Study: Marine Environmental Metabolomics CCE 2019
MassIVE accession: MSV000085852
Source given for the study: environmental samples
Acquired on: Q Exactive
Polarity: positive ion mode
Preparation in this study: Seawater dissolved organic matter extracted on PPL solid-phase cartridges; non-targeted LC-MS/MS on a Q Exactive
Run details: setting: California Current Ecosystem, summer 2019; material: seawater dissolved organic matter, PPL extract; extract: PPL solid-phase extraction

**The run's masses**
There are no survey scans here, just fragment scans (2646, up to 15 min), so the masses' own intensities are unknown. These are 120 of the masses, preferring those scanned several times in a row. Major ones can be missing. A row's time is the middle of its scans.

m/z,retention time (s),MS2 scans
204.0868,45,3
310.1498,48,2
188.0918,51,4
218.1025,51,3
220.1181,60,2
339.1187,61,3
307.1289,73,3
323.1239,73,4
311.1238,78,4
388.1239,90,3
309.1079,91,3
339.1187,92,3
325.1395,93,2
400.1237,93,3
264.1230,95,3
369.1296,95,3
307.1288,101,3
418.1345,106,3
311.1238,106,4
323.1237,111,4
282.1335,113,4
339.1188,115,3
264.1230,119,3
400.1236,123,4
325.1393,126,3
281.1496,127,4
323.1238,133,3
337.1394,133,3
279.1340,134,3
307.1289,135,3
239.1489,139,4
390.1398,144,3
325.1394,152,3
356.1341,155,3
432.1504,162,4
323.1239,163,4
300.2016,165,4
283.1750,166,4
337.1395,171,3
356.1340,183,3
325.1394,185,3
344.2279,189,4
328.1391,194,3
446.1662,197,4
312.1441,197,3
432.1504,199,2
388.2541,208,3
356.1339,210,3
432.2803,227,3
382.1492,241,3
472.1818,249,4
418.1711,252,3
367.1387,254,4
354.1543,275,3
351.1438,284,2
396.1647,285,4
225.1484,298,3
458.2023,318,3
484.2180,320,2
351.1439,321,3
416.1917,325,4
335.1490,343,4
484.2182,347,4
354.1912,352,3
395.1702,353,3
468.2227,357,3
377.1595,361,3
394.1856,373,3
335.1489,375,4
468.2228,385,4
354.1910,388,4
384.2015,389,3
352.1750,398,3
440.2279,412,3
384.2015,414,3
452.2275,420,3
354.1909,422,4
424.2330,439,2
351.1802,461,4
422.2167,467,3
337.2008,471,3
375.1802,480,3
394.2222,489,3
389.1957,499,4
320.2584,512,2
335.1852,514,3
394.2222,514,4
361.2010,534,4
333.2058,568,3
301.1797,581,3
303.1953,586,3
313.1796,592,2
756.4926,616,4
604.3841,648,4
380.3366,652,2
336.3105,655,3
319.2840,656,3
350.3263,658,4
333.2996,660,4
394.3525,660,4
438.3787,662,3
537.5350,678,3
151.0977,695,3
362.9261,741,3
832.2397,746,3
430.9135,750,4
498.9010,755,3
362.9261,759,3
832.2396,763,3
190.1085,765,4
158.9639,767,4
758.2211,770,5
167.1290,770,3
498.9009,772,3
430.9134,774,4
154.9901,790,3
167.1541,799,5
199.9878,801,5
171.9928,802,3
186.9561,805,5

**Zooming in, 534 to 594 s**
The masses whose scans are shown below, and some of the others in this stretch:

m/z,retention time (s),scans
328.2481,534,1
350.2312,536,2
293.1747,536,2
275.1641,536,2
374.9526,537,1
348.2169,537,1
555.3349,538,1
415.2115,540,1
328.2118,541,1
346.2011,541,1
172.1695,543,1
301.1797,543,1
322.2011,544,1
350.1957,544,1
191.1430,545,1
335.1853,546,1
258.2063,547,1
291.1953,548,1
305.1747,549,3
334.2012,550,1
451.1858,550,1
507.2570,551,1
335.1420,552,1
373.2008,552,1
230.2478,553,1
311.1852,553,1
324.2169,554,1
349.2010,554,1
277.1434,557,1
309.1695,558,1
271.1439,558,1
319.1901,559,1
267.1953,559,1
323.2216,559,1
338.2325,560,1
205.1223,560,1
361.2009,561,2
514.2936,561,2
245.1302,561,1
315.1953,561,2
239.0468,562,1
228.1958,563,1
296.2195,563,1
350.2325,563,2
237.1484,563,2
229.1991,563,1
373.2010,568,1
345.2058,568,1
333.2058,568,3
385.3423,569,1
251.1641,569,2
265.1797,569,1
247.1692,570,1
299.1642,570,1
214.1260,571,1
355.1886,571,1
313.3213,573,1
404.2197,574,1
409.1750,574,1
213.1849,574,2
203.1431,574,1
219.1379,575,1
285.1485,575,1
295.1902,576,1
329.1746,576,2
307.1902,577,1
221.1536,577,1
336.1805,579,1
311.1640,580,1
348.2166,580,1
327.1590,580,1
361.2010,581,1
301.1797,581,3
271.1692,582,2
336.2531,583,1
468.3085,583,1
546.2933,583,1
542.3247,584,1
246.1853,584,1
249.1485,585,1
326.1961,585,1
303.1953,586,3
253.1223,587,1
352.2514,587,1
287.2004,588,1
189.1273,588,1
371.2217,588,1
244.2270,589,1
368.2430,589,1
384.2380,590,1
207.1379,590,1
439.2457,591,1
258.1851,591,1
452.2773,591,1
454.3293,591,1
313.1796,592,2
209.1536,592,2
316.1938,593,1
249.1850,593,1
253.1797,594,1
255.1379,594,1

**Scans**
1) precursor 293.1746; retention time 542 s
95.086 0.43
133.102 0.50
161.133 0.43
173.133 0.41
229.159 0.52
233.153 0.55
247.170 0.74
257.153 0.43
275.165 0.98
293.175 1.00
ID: Composition C17H25O4+; not identified further.
Peak assignments:
  95.086 C7H11+ (C10H14O4 lost)
  161.133 C12H17+ (C5H8O4 lost)
  173.133 C13H17+ (C4H8O4 lost)
  229.159 C16H21O+ (CH2O2 + H2O lost)
  247.170 C16H23O2+ (CH2O2 lost)
  275.165 C17H23O3+ (H2O lost)
  293.175 precursor

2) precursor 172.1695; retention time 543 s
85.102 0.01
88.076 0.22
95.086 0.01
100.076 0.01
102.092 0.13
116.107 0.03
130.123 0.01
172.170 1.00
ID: C10H22NO+; most likely C10H21NO as [M+H]+. No structure assigned.
Peak assignments:
  88.076 C4H10NO+ (C6H12 lost)
  95.086 C7H11+
  100.076 C5H10NO+ (C5H12 lost)
  102.092 C5H12NO+ (C5H10 lost)
  116.107 C6H14NO+ (C4H8 lost)
  172.170 precursor
Possible structures for C10H21NO [M+H]+ (probability):
  Decanamide, CCCCCCCCCC(N)=O: 20%
  other: 80%

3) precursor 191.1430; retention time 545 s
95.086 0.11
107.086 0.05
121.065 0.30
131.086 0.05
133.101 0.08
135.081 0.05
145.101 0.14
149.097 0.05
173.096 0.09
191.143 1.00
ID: Composition C13H19O+; not identified further.
Peak assignments:
  95.086 C7H11+ (C6H8O lost)
  107.086 C8H11+ (C5H8O lost)
  121.065 C8H9O+ (C5H10 lost)
  131.086 C10H11+ (C3H8O lost)
  135.081 C9H11O+ (C4H8 lost)
  149.097 C10H13O+ (C3H6 lost)
  191.143 precursor

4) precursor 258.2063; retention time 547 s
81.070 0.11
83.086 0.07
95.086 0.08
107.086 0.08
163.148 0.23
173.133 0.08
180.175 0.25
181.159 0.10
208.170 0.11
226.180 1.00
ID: C14H28NO3+; most likely C14H27NO3 as [M+H]+. No structure assigned.
Peak assignments:
  81.070 C6H9+ (C8H19NO3 lost)
  83.086 C6H11+ (C8H17NO3 lost)
  95.086 C7H11+ (C7H17NO3 lost)
  107.086 C8H11+
  163.148 C12H19+
  173.133 C13H17+
  180.175 C12H22N+ (C2H6O3 lost)
  181.159 C12H21O+ (C2H7NO2 lost)
  208.170 C13H22NO+
  226.180 C13H24NO2+ (CH4O lost)
Possible structures for C14H27NO3 [M+H]+ (probability):
  COC(=O)CCCCCCCCCCCC(N)=O (in silico): 9%
  14-amino-14-oxotetradecanoic acid, NC(=O)CCCCCCCCCCCCC(=O)O (in silico): 3%
  other: 88%

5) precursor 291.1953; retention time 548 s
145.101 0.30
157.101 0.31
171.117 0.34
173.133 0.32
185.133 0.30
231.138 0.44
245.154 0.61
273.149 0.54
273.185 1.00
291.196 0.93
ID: Composition C18H27O3+; not identified further.
Peak assignments:
  171.117 C13H15+ (C5H12O3 lost)
  173.133 C13H17+ (C5H10O3 lost)
  185.133 C14H17+ (C4H10O3 lost)
  231.138 C15H19O2+ (C3H8O lost)
  245.154 C16H21O2+ (C2H6O lost)
  273.185 C18H25O2+ (H2O lost)
  291.196 precursor

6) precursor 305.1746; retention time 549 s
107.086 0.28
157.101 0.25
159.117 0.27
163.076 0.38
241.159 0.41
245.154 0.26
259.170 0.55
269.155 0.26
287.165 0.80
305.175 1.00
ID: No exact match. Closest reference: parthenolide, C=C1C(=O)OC2C1CCC(C)=CCCC1(C)OC21 ([M+H]+ 249.1485), shifted by +56.0262 (+C3H4O). 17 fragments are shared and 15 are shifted. Ion C18H25O4+, neutral C18H24O4. The scaffold is a hypothesis.
Peak assignments:
  107.086 C8H11+ (C10H14O4 lost)
  159.117 C12H15+ (C6H10O4 lost)
  241.159 C17H21O+ (CH2O2 + H2O lost)
  245.154 C16H21O2+ (C2H4O2 lost)
  259.170 C17H23O2+ (CH2O2 lost)
  269.155 C18H21O2+ (2 H2O lost)
  287.165 C18H23O3+ (H2O lost)
  305.175 precursor

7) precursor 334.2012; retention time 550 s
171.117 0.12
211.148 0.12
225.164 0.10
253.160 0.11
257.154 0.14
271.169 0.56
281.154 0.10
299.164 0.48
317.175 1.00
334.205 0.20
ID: C19H28NO4+; most likely C19H24O4 as [M+NH4]+. No structure assigned.
Peak assignments:
  171.117 C13H15+ (C6H13NO4 lost)
  211.148 C16H19+ (C3H9NO4 lost)
  225.164 C17H21+ (C2H7NO4 lost)
  253.160 C18H21O+
  257.154 C17H21O2+ (C2H7NO2 lost)
  271.169 C18H23O2+ (CH5NO2 lost)
  281.154 C19H21O2+ (2 H2O + NH3 lost)
  299.164 C19H23O3+ (H2O + NH3 lost)
  317.175 C19H25O4+ (NH3 lost)
  334.205 precursor

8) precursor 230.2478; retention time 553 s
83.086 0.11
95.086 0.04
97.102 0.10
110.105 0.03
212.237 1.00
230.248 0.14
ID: C14H32NO+; most likely C14H31NO as [M+H]+. No structure assigned.
Peak assignments:
  83.086 C6H11+
  97.102 C7H13+
  212.237 C14H30N+ (H2O lost)
  230.248 precursor

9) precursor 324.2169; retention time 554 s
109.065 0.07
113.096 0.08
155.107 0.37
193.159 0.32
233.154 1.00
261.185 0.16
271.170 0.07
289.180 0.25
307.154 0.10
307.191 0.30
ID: Composition C18H30NO4+; not identified further.
Peak assignments:
  109.065 C7H9O+
  113.096 C7H13O+
  155.107 C9H15O2+ (C9H15NO2 lost)
  193.159 C13H21O+ (C5H9NO3 lost)
  233.154 C15H21O2+ (C3H9NO2 lost)
  261.185 C17H25O2+ (CH5NO2 lost)
  271.170 C18H23O2+ (2 H2O + NH3 lost)
  289.180 C18H25O3+ (H2O + NH3 lost)
  307.191 C18H27O4+ (NH3 lost)

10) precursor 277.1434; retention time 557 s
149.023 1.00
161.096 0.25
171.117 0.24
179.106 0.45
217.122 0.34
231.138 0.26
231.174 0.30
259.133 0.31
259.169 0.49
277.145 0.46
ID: Composition C16H21O4+; not identified further.
Peak assignments:
  149.023 C8H5O3+ (C8H16O lost)
  161.096 C11H13O+ (C5H8O3 lost)
  171.117 C13H15+ (C3H6O4 lost)
  179.106 C11H15O2+ (C5H6O2 lost)
  217.122 C14H17O2+ (C2H4O2 lost)
  231.138 C15H19O2+ (CH2O2 lost)
  259.133 C16H19O3+ (H2O lost)
  277.145 precursor

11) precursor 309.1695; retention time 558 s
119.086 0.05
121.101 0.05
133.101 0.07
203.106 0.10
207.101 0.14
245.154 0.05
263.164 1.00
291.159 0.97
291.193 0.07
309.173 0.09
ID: Level 3: related to the [M+H]+ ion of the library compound, CC(C(=O)O)=C1CCC2(C)CCC(O)C(C)C2C1=O, with +C2H2O (+42.0106 Da). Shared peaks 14, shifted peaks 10. Formula C17H24O5, [M+H]+. The link is tentative.
Peak assignments:
  119.086 C9H11+ (C8H14O5 lost)
  121.101 C9H13+ (C8H12O5 lost)
  245.154 C16H21O2+ (CH2O2 + H2O lost)
  263.164 C16H23O3+ (CH2O2 lost)
  291.159 C17H23O4+ (H2O lost)
  309.173 precursor

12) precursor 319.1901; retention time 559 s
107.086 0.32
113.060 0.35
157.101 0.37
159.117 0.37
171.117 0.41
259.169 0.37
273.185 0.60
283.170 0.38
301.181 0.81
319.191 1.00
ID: Composition C19H27O4+; not identified further.
Peak assignments:
  107.086 C8H11+
  113.060 C6H9O2+
  159.117 C12H15+ (C7H12O4 lost)
  171.117 C13H15+ (C6H12O4 lost)
  273.185 C18H25O2+ (CH2O2 lost)
  283.170 C19H23O2+ (2 H2O lost)
  301.181 C19H25O3+ (H2O lost)
  319.191 precursor

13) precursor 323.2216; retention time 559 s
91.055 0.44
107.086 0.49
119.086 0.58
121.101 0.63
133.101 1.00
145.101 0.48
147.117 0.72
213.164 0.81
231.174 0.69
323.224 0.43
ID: Composition C19H31O4+; not identified further.
Peak assignments:
  91.055 C7H7+
  107.086 C8H11+
  119.086 C9H11+
  121.101 C9H13+
  147.117 C11H15+ (C8H16O4 lost)
  213.164 C16H21+
  231.174 C16H23O+ (C3H8O3 lost)
  323.224 precursor

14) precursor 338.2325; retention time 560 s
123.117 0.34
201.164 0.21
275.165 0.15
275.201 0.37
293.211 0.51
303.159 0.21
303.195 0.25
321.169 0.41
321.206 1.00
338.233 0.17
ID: C19H32NO4+; most likely C19H28O4 as [M+NH4]+. No structure assigned.
Peak assignments:
  123.117 C9H15+
  201.164 C15H21+ (C4H11NO4 lost)
  275.165 C17H23O3+
  275.201 C18H27O2+ (CH5NO2 lost)
  293.211 C18H29O3+ (CH3NO lost)
  303.195 C19H27O3+ (H2O + NH3 lost)
  321.206 C19H29O4+ (NH3 lost)
  338.233 precursor

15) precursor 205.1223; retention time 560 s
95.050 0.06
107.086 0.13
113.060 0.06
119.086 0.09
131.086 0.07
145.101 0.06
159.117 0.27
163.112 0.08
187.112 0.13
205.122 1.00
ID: Composition C13H17O2+; not identified further.
Peak assignments:
  95.050 C6H7O+ (C7H10O lost)
  107.086 C8H11+ (C5H6O2 lost)
  113.060 C6H9O2+ (C7H8 lost)
  119.086 C9H11+ (C4H6O2 lost)
  131.086 C10H11+ (C3H6O2 lost)
  159.117 C12H15+ (CH2O2 lost)
  163.112 C11H15O+ (C2H2O lost)
  187.112 C13H15O+ (H2O lost)
  205.122 precursor

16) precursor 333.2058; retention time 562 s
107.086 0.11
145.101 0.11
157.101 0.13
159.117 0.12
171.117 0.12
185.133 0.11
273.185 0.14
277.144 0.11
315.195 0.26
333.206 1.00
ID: Composition C20H29O4+; not identified further.
Peak assignments:
  107.086 C8H11+
  159.117 C12H15+ (C8H14O4 lost)
  171.117 C13H15+ (C7H14O4 lost)
  185.133 C14H17+ (C6H12O4 lost)
  277.144 C16H21O4+ (C4H8 lost)
  315.195 C20H27O3+ (H2O lost)
  333.206 precursor

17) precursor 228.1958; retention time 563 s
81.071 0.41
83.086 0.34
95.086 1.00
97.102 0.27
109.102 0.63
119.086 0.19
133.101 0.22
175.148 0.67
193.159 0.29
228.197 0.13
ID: Composition C13H26NO2+; not identified further.
Peak assignments:
  81.071 C6H9+ (C7H17NO2 lost)
  83.086 C6H11+ (C7H15NO2 lost)
  95.086 C7H11+ (C6H15NO2 lost)
  97.102 C7H13+ (C6H13NO2 lost)
  109.102 C8H13+ (C5H13NO2 lost)
  119.086 C9H11+
  175.148 C13H19+ (2 H2O + NH3 lost)
  193.159 C13H21O+ (H2O + NH3 lost)
  228.197 precursor

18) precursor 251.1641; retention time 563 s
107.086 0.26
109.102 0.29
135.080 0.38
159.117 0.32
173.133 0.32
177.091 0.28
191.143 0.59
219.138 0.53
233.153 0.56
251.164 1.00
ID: C15H23O3+; most likely C15H22O3 as [M+H]+. No structure assigned.
Peak assignments:
  107.086 C8H11+ (C7H12O3 lost)
  109.102 C8H13+ (C7H10O3 lost)
  135.080 C9H11O+ (C6H12O2 lost)
  159.117 C12H15+ (C3H8O3 lost)
  173.133 C13H17+ (C2H6O3 lost)
  177.091 C11H13O2+ (C4H10O lost)
  191.143 C13H19O+ (C2H4O2 lost)
  219.138 C14H19O2+ (CH4O lost)
  233.153 C15H21O2+ (H2O lost)
  251.164 precursor

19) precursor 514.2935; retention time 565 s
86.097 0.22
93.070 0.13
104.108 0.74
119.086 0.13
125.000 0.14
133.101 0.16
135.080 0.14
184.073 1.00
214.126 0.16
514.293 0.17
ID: Lipid: LPC 18:5 (C26H44NO7P, [M+H]+).
Peak assignments:
  86.097 C5H12N+
  93.070 C7H9+
  104.108 C5H14NO+
  119.086 C9H11+
  125.000 C2H6O4P+
  135.080 C9H11O+
  184.073 C5H15NO4P+
  514.293 precursor

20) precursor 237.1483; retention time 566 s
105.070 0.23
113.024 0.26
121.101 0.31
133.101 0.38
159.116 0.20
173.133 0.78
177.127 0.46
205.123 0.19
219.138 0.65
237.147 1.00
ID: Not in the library, but it fragments like parthenolide (C=C1C(=O)OC2C1CCC(C)=CCCC1(C)OC21) offset by -12.0000 = -C. (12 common, 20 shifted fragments) That gives C14H20O3 ([M+H]+). Treat the relationship as a lead only.
Peak assignments:
  105.070 C8H9+ (C6H12O3 lost)
  121.101 C9H13+ (C5H8O3 lost)
  159.116 C12H15+ (C2H6O3 lost)
  173.133 C13H17+ (CH2O2 + H2O lost)
  177.127 C12H17O+ (C2H4O2 lost)
  219.138 C14H19O2+ (H2O lost)
  237.147 precursor

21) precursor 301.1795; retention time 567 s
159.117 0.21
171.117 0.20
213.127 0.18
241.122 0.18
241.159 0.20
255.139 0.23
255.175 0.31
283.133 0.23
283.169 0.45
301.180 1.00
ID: Composition C19H25O3+; not identified further.
Peak assignments:
  159.117 C12H15+ (C7H10O3 lost)
  171.117 C13H15+ (C6H10O3 lost)
  213.127 C15H17O+ (C4H8O2 lost)
  241.122 C16H17O2+ (C3H8O lost)
  241.159 C17H21O+ (C2H4O2 lost)
  255.139 C17H19O2+ (C2H6O lost)
  255.175 C18H23O+ (CH2O2 lost)
  283.169 C19H23O2+ (H2O lost)
  301.180 precursor

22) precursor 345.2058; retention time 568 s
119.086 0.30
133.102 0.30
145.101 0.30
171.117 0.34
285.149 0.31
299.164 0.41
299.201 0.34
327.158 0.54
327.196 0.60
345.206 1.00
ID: Composition C21H29O4+; not identified further.
Peak assignments:
  119.086 C9H11+
  171.117 C13H15+ (C8H14O4 lost)
  285.149 C18H21O3+ (C3H8O lost)
  299.164 C19H23O3+ (C2H6O lost)
  299.201 C20H27O2+ (CH2O2 lost)
  327.196 C21H27O3+ (H2O lost)
  345.206 precursor
Possible structures (probability):
  17,21-dihydroxy-5beta-pregnane-3,11,20-trione, CC12CCC(=O)CC1CCC1C2C(=O)CC2(C)C1CCC2(O)C(=O)CO as [M+H-H2O]+: 7%
  C=CC1(C)C(=O)C=C2C3(CCC4(C)C2(C)CC(=O)C(O)C4(C)C)OC13 as [M+H]+: 4%
  other: 89%

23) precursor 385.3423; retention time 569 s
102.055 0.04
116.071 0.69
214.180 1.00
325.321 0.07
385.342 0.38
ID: C22H45N2O3+; most likely C22H44N2O3 as [M+H]+. No structure assigned.
Peak assignments:
  116.071 C5H10NO2+
  214.180 C12H24NO2+ (C10H21NO lost)
  385.342 precursor

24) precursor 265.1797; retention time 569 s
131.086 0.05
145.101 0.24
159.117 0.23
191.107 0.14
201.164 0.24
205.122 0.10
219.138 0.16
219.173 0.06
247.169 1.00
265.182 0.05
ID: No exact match. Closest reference: parthenolide, C=C1C(=O)OC2C1CCC(C)=CCCC1(C)OC21 ([M+H]+ 249.1485), shifted by +16.0313 (+CH4). 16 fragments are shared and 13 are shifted. So [M+H]+ of C16H24O3. The link is tentative.
Peak assignments:
  131.086 C10H11+ (C6H14O3 lost)
  159.117 C12H15+ (C4H10O3 lost)
  191.107 C12H15O2+ (C4H10O lost)
  201.164 C15H21+ (CH2O2 + H2O lost)
  205.122 C13H17O2+ (C3H8O lost)
  219.138 C14H19O2+ (C2H6O lost)
  247.169 C16H23O2+ (H2O lost)
  265.182 precursor

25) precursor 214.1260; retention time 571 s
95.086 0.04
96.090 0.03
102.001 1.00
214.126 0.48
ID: C11H19NOS, seen as [M+H]+; assigned to Octhilinone, CCCCCCCCn1sccc1=O.
Peak assignments:
  102.001 C3H4NOS+ (C8H16 lost)
  214.126 precursor
Possible structures for C11H19NOS [M+H]+ (probability):
  Octhilinone, CCCCCCCCn1sccc1=O: 94%
  other: 6%

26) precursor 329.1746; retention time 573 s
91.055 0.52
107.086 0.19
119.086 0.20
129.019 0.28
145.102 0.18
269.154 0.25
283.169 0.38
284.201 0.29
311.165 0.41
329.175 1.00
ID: Composition C20H25O4+; not identified further.
Peak assignments:
  91.055 C7H7+
  107.086 C8H11+
  119.086 C9H11+
  129.019 C5H5O4+
  269.154 C18H21O2+ (C2H4O2 lost)
  283.169 C19H23O2+ (CH2O2 lost)
  311.165 C20H23O3+ (H2O lost)
  329.175 precursor

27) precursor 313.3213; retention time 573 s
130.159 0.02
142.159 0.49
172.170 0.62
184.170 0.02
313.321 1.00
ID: C19H41N2O+; most likely C19H40N2O as [M+H]+. No structure assigned. Class: Carboxylic acids and derivatives.
Peak assignments:
  142.159 C9H20N+ (C10H21NO lost)
  172.170 C10H22NO+ (C9H19N lost)
  313.321 precursor
Possible structures for C19H40N2O [M+H]+ (probability):
  CCCCCCCCNCCC(=O)NCCCCCCCC (in silico): 10%
  other: 90%

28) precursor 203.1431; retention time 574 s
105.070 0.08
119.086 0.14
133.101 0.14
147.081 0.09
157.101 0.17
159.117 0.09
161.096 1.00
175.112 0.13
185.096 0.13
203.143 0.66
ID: Composition C14H19O+; not identified further.
Peak assignments:
  105.070 C8H9+ (C6H10O lost)
  119.086 C9H11+ (C5H8O lost)
  147.081 C10H11O+ (C4H8 lost)
  159.117 C12H15+ (C2H4O lost)
  161.096 C11H13O+ (C3H6 lost)
  175.112 C12H15O+ (C2H4 lost)
  203.143 precursor

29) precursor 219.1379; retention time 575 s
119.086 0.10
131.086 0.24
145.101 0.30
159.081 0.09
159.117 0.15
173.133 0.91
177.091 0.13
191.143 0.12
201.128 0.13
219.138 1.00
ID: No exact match. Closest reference: parthenolide, C=C1C(=O)OC2C1CCC(C)=CCCC1(C)OC21 ([M+H-H2O]+ 231.1380), shifted by -12.0000 (-C). 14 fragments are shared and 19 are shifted. Ion formula C14H19O2+. The link is tentative.
Peak assignments:
  119.086 C9H11+ (C5H8O2 lost)
  131.086 C10H11+ (C4H8O2 lost)
  159.081 C11H11O+ (C3H8O lost)
  159.117 C12H15+ (C2H4O2 lost)
  173.133 C13H17+ (CH2O2 lost)
  177.091 C11H13O2+ (C3H6 lost)
  191.143 C13H19O+ (CO lost)
  201.128 C14H17O+ (H2O lost)
  219.138 precursor

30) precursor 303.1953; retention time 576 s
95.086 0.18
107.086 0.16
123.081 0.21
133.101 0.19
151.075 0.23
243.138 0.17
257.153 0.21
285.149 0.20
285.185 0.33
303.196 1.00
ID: Composition C19H27O3+; not identified further.
Peak assignments:
  95.086 C7H11+
  107.086 C8H11+ (C11H16O3 lost)
  123.081 C8H11O+ (C11H16O2 lost)
  151.075 C9H11O2+ (C10H16O lost)
  243.138 C16H19O2+ (C3H8O lost)
  257.153 C17H21O2+ (C2H6O lost)
  285.185 C19H25O2+ (H2O lost)
  303.196 precursor

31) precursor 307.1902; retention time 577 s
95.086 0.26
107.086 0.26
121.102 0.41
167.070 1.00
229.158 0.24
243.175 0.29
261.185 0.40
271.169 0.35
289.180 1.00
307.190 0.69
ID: Composition C18H27O4+; not identified further.
Peak assignments:
  95.086 C7H11+
  107.086 C8H11+
  121.102 C9H13+ (C9H14O4 lost)
  167.070 C9H11O3+ (C9H16O lost)
  229.158 C16H21O+ (C2H6O3 lost)
  243.175 C17H23O+ (CH2O2 + H2O lost)
  261.185 C17H25O2+ (CH2O2 lost)
  271.169 C18H23O2+ (2 H2O lost)
  289.180 C18H25O3+ (H2O lost)
  307.190 precursor

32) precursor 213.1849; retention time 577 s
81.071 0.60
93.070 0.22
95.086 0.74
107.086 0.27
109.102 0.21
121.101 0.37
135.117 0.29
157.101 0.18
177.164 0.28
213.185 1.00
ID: Composition C13H25O2+; not identified further.
Peak assignments:
  81.071 C6H9+ (C7H16O2 lost)
  93.070 C7H9+
  95.086 C7H11+ (C6H14O2 lost)
  107.086 C8H11+
  109.102 C8H13+ (C5H12O2 lost)
  135.117 C10H15+
  177.164 C13H21+ (2 H2O lost)
  213.185 precursor

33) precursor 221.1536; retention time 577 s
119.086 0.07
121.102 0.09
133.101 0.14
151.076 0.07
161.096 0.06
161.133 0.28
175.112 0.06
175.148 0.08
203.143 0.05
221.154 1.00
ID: Composition C14H21O2+; not identified further.
Peak assignments:
  119.086 C9H11+ (C5H10O2 lost)
  121.102 C9H13+ (C5H8O2 lost)
  151.076 C9H11O2+ (C5H10 lost)
  161.096 C11H13O+ (C3H8O lost)
  161.133 C12H17+ (C2H4O2 lost)
  175.112 C12H15O+ (C2H6O lost)
  175.148 C13H19+ (CH2O2 lost)
  203.143 C14H19O+ (H2O lost)
  221.154 precursor

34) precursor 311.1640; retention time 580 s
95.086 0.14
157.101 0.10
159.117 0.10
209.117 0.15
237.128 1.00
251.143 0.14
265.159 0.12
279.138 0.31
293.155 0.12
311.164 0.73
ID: Composition C20H23O3+; not identified further.
Peak assignments:
  95.086 C7H11+
  159.117 C12H15+ (C8H8O3 lost)
  209.117 C12H17O3+ (C8H6 lost)
  237.128 C17H17O+ (C3H6O2 lost)
  251.143 C18H19O+ (C2H4O2 lost)
  265.159 C19H21O+ (CH2O2 lost)
  293.155 C20H21O2+ (H2O lost)
  311.164 precursor

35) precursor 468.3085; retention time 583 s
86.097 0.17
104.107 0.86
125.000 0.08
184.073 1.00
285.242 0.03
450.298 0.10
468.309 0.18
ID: Fragments are those of a lysophosphatidylcholine. Mass fits LPC 14:0, C22H46NO7P, as [M+H]+.
Peak assignments:
  86.097 C5H12N+
  104.107 C5H14NO+
  125.000 C2H6O4P+
  184.073 C5H15NO4P+
  450.298 C22H45NO6P+ (H2O lost)
  468.309 precursor

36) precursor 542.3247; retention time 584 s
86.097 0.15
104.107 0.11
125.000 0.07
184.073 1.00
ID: Level 3: LPC 20:5 | C28H48NO7P | [M+H]+. The chain is known only by its carbons and double bonds.
Peak assignments:
  86.097 C5H12N+
  104.107 C5H14NO+
  125.000 C2H6O4P+
  184.073 C5H15NO4P+

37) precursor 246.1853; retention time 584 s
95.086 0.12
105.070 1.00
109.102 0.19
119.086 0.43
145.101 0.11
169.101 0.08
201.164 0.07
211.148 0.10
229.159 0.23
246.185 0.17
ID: Composition C16H24NO+; not identified further.
Peak assignments:
  95.086 C7H11+ (C9H13NO lost)
  105.070 C8H9+ (C8H15NO lost)
  109.102 C8H13+ (C8H11NO lost)
  119.086 C9H11+ (C7H13NO lost)
  169.101 C13H13+
  201.164 C15H21+ (CH3NO lost)
  211.148 C16H19+ (H2O + NH3 lost)
  229.159 C16H21O+ (NH3 lost)
  246.185 precursor

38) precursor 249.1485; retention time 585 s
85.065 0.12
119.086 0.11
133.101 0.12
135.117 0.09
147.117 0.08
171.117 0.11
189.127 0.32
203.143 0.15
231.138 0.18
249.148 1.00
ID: Composition C15H21O3+; not identified further.
Peak assignments:
  85.065 C5H9O+ (C10H12O2 lost)
  119.086 C9H11+ (C6H10O3 lost)
  135.117 C10H15+ (C5H6O3 lost)
  147.117 C11H15+ (C4H6O3 lost)
  171.117 C13H15+ (C2H6O3 lost)
  189.127 C13H17O+ (C2H4O2 lost)
  203.143 C14H19O+ (CH2O2 lost)
  231.138 C15H19O2+ (H2O lost)
  249.148 precursor

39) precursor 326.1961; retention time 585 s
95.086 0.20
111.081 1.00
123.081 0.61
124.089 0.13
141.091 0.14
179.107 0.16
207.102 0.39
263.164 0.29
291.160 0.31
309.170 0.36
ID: C17H28NO5+; most likely C17H24O5 as [M+NH4]+. No structure assigned.
Peak assignments:
  95.086 C7H11+
  111.081 C7H11O+
  123.081 C8H11O+
  141.091 C8H13O2+ (C9H15NO3 lost)
  179.107 C11H15O2+ (C6H13NO3 lost)
  207.102 C12H15O3+ (C5H13NO2 lost)
  263.164 C16H23O3+ (CH5NO2 lost)
  291.160 C17H23O4+ (H2O + NH3 lost)
  309.170 C17H25O5+ (NH3 lost)

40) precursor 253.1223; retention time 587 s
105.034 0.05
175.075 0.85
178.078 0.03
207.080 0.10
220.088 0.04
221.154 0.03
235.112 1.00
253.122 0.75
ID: Composition C17H17O2+; not identified further.
Peak assignments:
  105.034 C7H5O+ (C10H12O lost)
  175.075 C11H11O2+ (C6H6 lost)
  207.080 C15H11O+ (C2H6O lost)
  235.112 C17H15O+ (H2O lost)
  253.122 precursor

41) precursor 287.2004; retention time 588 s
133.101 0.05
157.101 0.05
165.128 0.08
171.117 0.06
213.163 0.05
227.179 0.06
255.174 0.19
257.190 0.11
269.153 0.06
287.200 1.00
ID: Composition C19H27O2+; not identified further.
Peak assignments:
  165.128 C11H17O+ (C8H10O lost)
  171.117 C13H15+ (C6H12O2 lost)
  255.174 C18H23O+ (CH4O lost)
  257.190 C18H25O+ (CH2O lost)
  287.200 precursor

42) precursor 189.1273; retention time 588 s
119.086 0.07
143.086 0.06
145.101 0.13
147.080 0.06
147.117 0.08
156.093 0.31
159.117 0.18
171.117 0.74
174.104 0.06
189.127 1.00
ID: Composition C13H17O+; not identified further.
Peak assignments:
  119.086 C9H11+ (C4H6O lost)
  143.086 C11H11+ (C2H6O lost)
  147.080 C10H11O+ (C3H6 lost)
  147.117 C11H15+ (C2H2O lost)
  156.093 C12H12+•
  159.117 C12H15+ (CH2O lost)
  171.117 C13H15+ (H2O lost)
  189.127 precursor

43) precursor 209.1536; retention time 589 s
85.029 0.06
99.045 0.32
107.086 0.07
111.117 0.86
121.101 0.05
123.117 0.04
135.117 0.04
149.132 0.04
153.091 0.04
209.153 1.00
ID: Composition C13H21O2+; not identified further.
Peak assignments:
  85.029 C4H5O2+ (C9H16 lost)
  99.045 C5H7O2+ (C8H14 lost)
  107.086 C8H11+ (C5H10O2 lost)
  111.117 C8H15+ (C5H6O2 lost)
  121.101 C9H13+ (C4H8O2 lost)
  123.117 C9H15+ (C4H6O2 lost)
  135.117 C10H15+ (C3H6O2 lost)
  149.132 C11H17+ (C2H4O2 lost)
  153.091 C9H13O2+ (C4H8 lost)
  209.153 precursor

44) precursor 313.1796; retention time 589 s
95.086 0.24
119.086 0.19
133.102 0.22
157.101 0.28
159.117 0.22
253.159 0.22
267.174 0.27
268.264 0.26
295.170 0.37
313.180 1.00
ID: Composition C20H25O3+; not identified further.
Peak assignments:
  95.086 C7H11+
  119.086 C9H11+ (C11H14O3 lost)
  159.117 C12H15+ (C8H10O3 lost)
  253.159 C18H21O+ (C2H4O2 lost)
  267.174 C19H23O+ (CH2O2 lost)
  295.170 C20H23O2+ (H2O lost)
  313.180 precursor

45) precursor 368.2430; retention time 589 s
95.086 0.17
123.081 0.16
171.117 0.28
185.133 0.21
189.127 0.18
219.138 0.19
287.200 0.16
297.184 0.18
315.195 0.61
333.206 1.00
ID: C20H34NO5+; most likely C20H30O5 as [M+NH4]+. No structure assigned.
Peak assignments:
  95.086 C7H11+
  123.081 C8H11O+
  171.117 C13H15+
  185.133 C14H17+
  189.127 C13H17O+ (C7H17NO4 lost)
  219.138 C14H19O2+ (C6H15NO3 lost)
  315.195 C20H27O3+ (2 H2O + NH3 lost)
  333.206 C20H29O4+ (H2O + NH3 lost)

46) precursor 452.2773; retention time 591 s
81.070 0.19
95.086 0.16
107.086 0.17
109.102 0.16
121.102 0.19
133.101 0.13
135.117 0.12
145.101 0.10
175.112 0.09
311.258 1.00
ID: Lipid: LPE 16:1 (C21H42NO7P, [M+H]+). Double-bond position and branching are not determined.
Peak assignments:
  81.070 C6H9+
  95.086 C7H11+
  107.086 C8H11+
  109.102 C8H13+
  121.102 C9H13+
  135.117 C10H15+
  175.112 C12H15O+
  311.258 C19H35O3+ (C2H8NO4P lost)

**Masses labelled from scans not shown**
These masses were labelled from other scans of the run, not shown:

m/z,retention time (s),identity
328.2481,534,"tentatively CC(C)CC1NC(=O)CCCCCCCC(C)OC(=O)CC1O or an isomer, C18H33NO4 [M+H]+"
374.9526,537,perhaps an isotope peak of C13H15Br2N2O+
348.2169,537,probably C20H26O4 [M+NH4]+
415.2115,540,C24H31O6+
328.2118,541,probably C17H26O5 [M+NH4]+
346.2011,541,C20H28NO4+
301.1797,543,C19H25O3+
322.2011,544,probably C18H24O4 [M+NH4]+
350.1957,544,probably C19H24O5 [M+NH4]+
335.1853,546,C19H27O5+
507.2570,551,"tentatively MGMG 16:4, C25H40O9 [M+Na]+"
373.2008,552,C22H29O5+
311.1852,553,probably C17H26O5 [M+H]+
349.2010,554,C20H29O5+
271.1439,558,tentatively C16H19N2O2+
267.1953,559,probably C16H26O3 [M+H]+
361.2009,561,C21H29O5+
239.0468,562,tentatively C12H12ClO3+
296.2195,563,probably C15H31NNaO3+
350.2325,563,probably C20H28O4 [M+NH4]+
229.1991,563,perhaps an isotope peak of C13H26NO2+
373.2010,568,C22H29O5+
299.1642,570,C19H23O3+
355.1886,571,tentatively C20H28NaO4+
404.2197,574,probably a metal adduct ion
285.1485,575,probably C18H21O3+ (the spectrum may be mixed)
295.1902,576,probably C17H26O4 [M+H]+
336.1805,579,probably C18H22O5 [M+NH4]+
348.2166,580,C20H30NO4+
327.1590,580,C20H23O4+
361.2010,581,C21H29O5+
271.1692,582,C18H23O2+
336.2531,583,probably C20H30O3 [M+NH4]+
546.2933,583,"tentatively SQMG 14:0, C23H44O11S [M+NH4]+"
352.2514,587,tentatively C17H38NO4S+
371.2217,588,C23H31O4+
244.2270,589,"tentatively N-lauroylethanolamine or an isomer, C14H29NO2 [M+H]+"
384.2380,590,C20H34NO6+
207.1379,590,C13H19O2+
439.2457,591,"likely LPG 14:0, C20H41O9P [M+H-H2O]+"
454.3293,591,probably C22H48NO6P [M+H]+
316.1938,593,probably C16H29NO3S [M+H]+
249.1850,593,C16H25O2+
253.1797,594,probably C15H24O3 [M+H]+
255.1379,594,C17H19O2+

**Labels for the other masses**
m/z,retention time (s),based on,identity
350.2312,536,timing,probably [M+Na]+ of the molecule that gives 328.2481 (tentatively CC(C)CC1NC(=O)CCCCCCCC(C)OC(=O)CC1O or an isomer)
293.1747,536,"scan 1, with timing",probably [M+H-H2O]+ of the molecule that gives 328.2118 (C17H26O5)
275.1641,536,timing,probably [M+H-2H2O]+ of the molecule that gives 328.2118 (C17H26O5)
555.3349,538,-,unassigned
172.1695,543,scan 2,probably C10H21NO [M+H]+
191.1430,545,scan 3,C13H19O+
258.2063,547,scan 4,probably C14H27NO3 [M+H]+
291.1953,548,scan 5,C18H27O3+
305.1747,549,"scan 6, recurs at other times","probably C18H24O4 [M+H]+ (perhaps background, or a peak's tail)"
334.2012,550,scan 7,probably C19H24O4 [M+NH4]+
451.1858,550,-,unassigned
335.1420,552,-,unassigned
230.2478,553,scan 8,probably C14H31NO [M+H]+
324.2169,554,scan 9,C18H30NO4+
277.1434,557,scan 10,C16H21O4+
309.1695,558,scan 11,probably C17H24O5 [M+H]+
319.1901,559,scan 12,C19H27O4+
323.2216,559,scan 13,C19H31O4+
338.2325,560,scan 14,probably C19H28O4 [M+NH4]+
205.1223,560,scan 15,C13H17O2+
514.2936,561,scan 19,"LPC 18:5, C26H44NO7P [M+H]+"
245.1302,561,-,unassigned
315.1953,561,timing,probably [M+H-H2O]+ of the molecule that gives 350.2325 (C20H28O4)
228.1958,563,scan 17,C13H26NO2+
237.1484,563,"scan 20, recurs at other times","probably C14H20O3 [M+H]+ (perhaps background, or a peak's tail)"
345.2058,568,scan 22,C21H29O4+
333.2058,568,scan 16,C20H29O4+
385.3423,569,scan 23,probably C22H44N2O3 [M+H]+
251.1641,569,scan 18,probably C15H22O3 [M+H]+
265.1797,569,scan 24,probably C16H24O3 [M+H]+
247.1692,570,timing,probably [M+H-H2O]+ of the molecule that gives 265.1797 (C16H24O3)
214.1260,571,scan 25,"Octhilinone, C11H19NOS [M+H]+, usually a lab contaminant"
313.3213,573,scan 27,probably C19H40N2O [M+H]+
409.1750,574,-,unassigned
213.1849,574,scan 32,C13H25O2+
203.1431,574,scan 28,C14H19O+
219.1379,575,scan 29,C14H19O2+
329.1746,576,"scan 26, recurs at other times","C20H25O4+ (perhaps background, or a peak's tail)"
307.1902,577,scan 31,C18H27O4+
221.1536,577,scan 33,C14H21O2+
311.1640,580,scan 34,C20H23O3+
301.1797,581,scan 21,C19H25O3+
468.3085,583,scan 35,"LPC 14:0, C22H46NO7P [M+H]+"
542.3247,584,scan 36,"LPC 20:5, C28H48NO7P [M+H]+"
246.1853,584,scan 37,C16H24NO+
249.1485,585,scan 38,C15H21O3+
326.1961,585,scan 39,probably C17H24O5 [M+NH4]+
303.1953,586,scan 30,C19H27O3+
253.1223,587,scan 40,C17H17O2+
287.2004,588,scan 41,C19H27O2+
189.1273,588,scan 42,C13H17O+
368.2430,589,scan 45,probably C20H30O5 [M+NH4]+
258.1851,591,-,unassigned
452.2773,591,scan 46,"LPE 16:1, C21H42NO7P [M+H]+"
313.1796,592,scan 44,C20H25O3+
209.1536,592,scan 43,C13H21O2+

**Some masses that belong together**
- At 534 s, 2 masses probably come from one molecule, tentatively CC(C)CC1NC(=O)CCCCCCCC(C)OC(=O)CC1O or an isomer (C18H33NO4): 328.2481 [M+H]+ and 350.2312 [M+Na]+.
- At 541 s, 3 masses probably come from one molecule, C17H26O5: 328.2118 [M+NH4]+, 293.1747 [M+H-H2O]+ and 275.1641 [M+H-2H2O]+.
- At 563 s, 2 masses probably come from one molecule, C20H28O4: 350.2325 [M+NH4]+ and 315.1953 [M+H-H2O]+.
- At 569 s, 2 masses probably come from one molecule, C16H24O3: 265.1797 [M+H]+ and 247.1692 [M+H-H2O]+.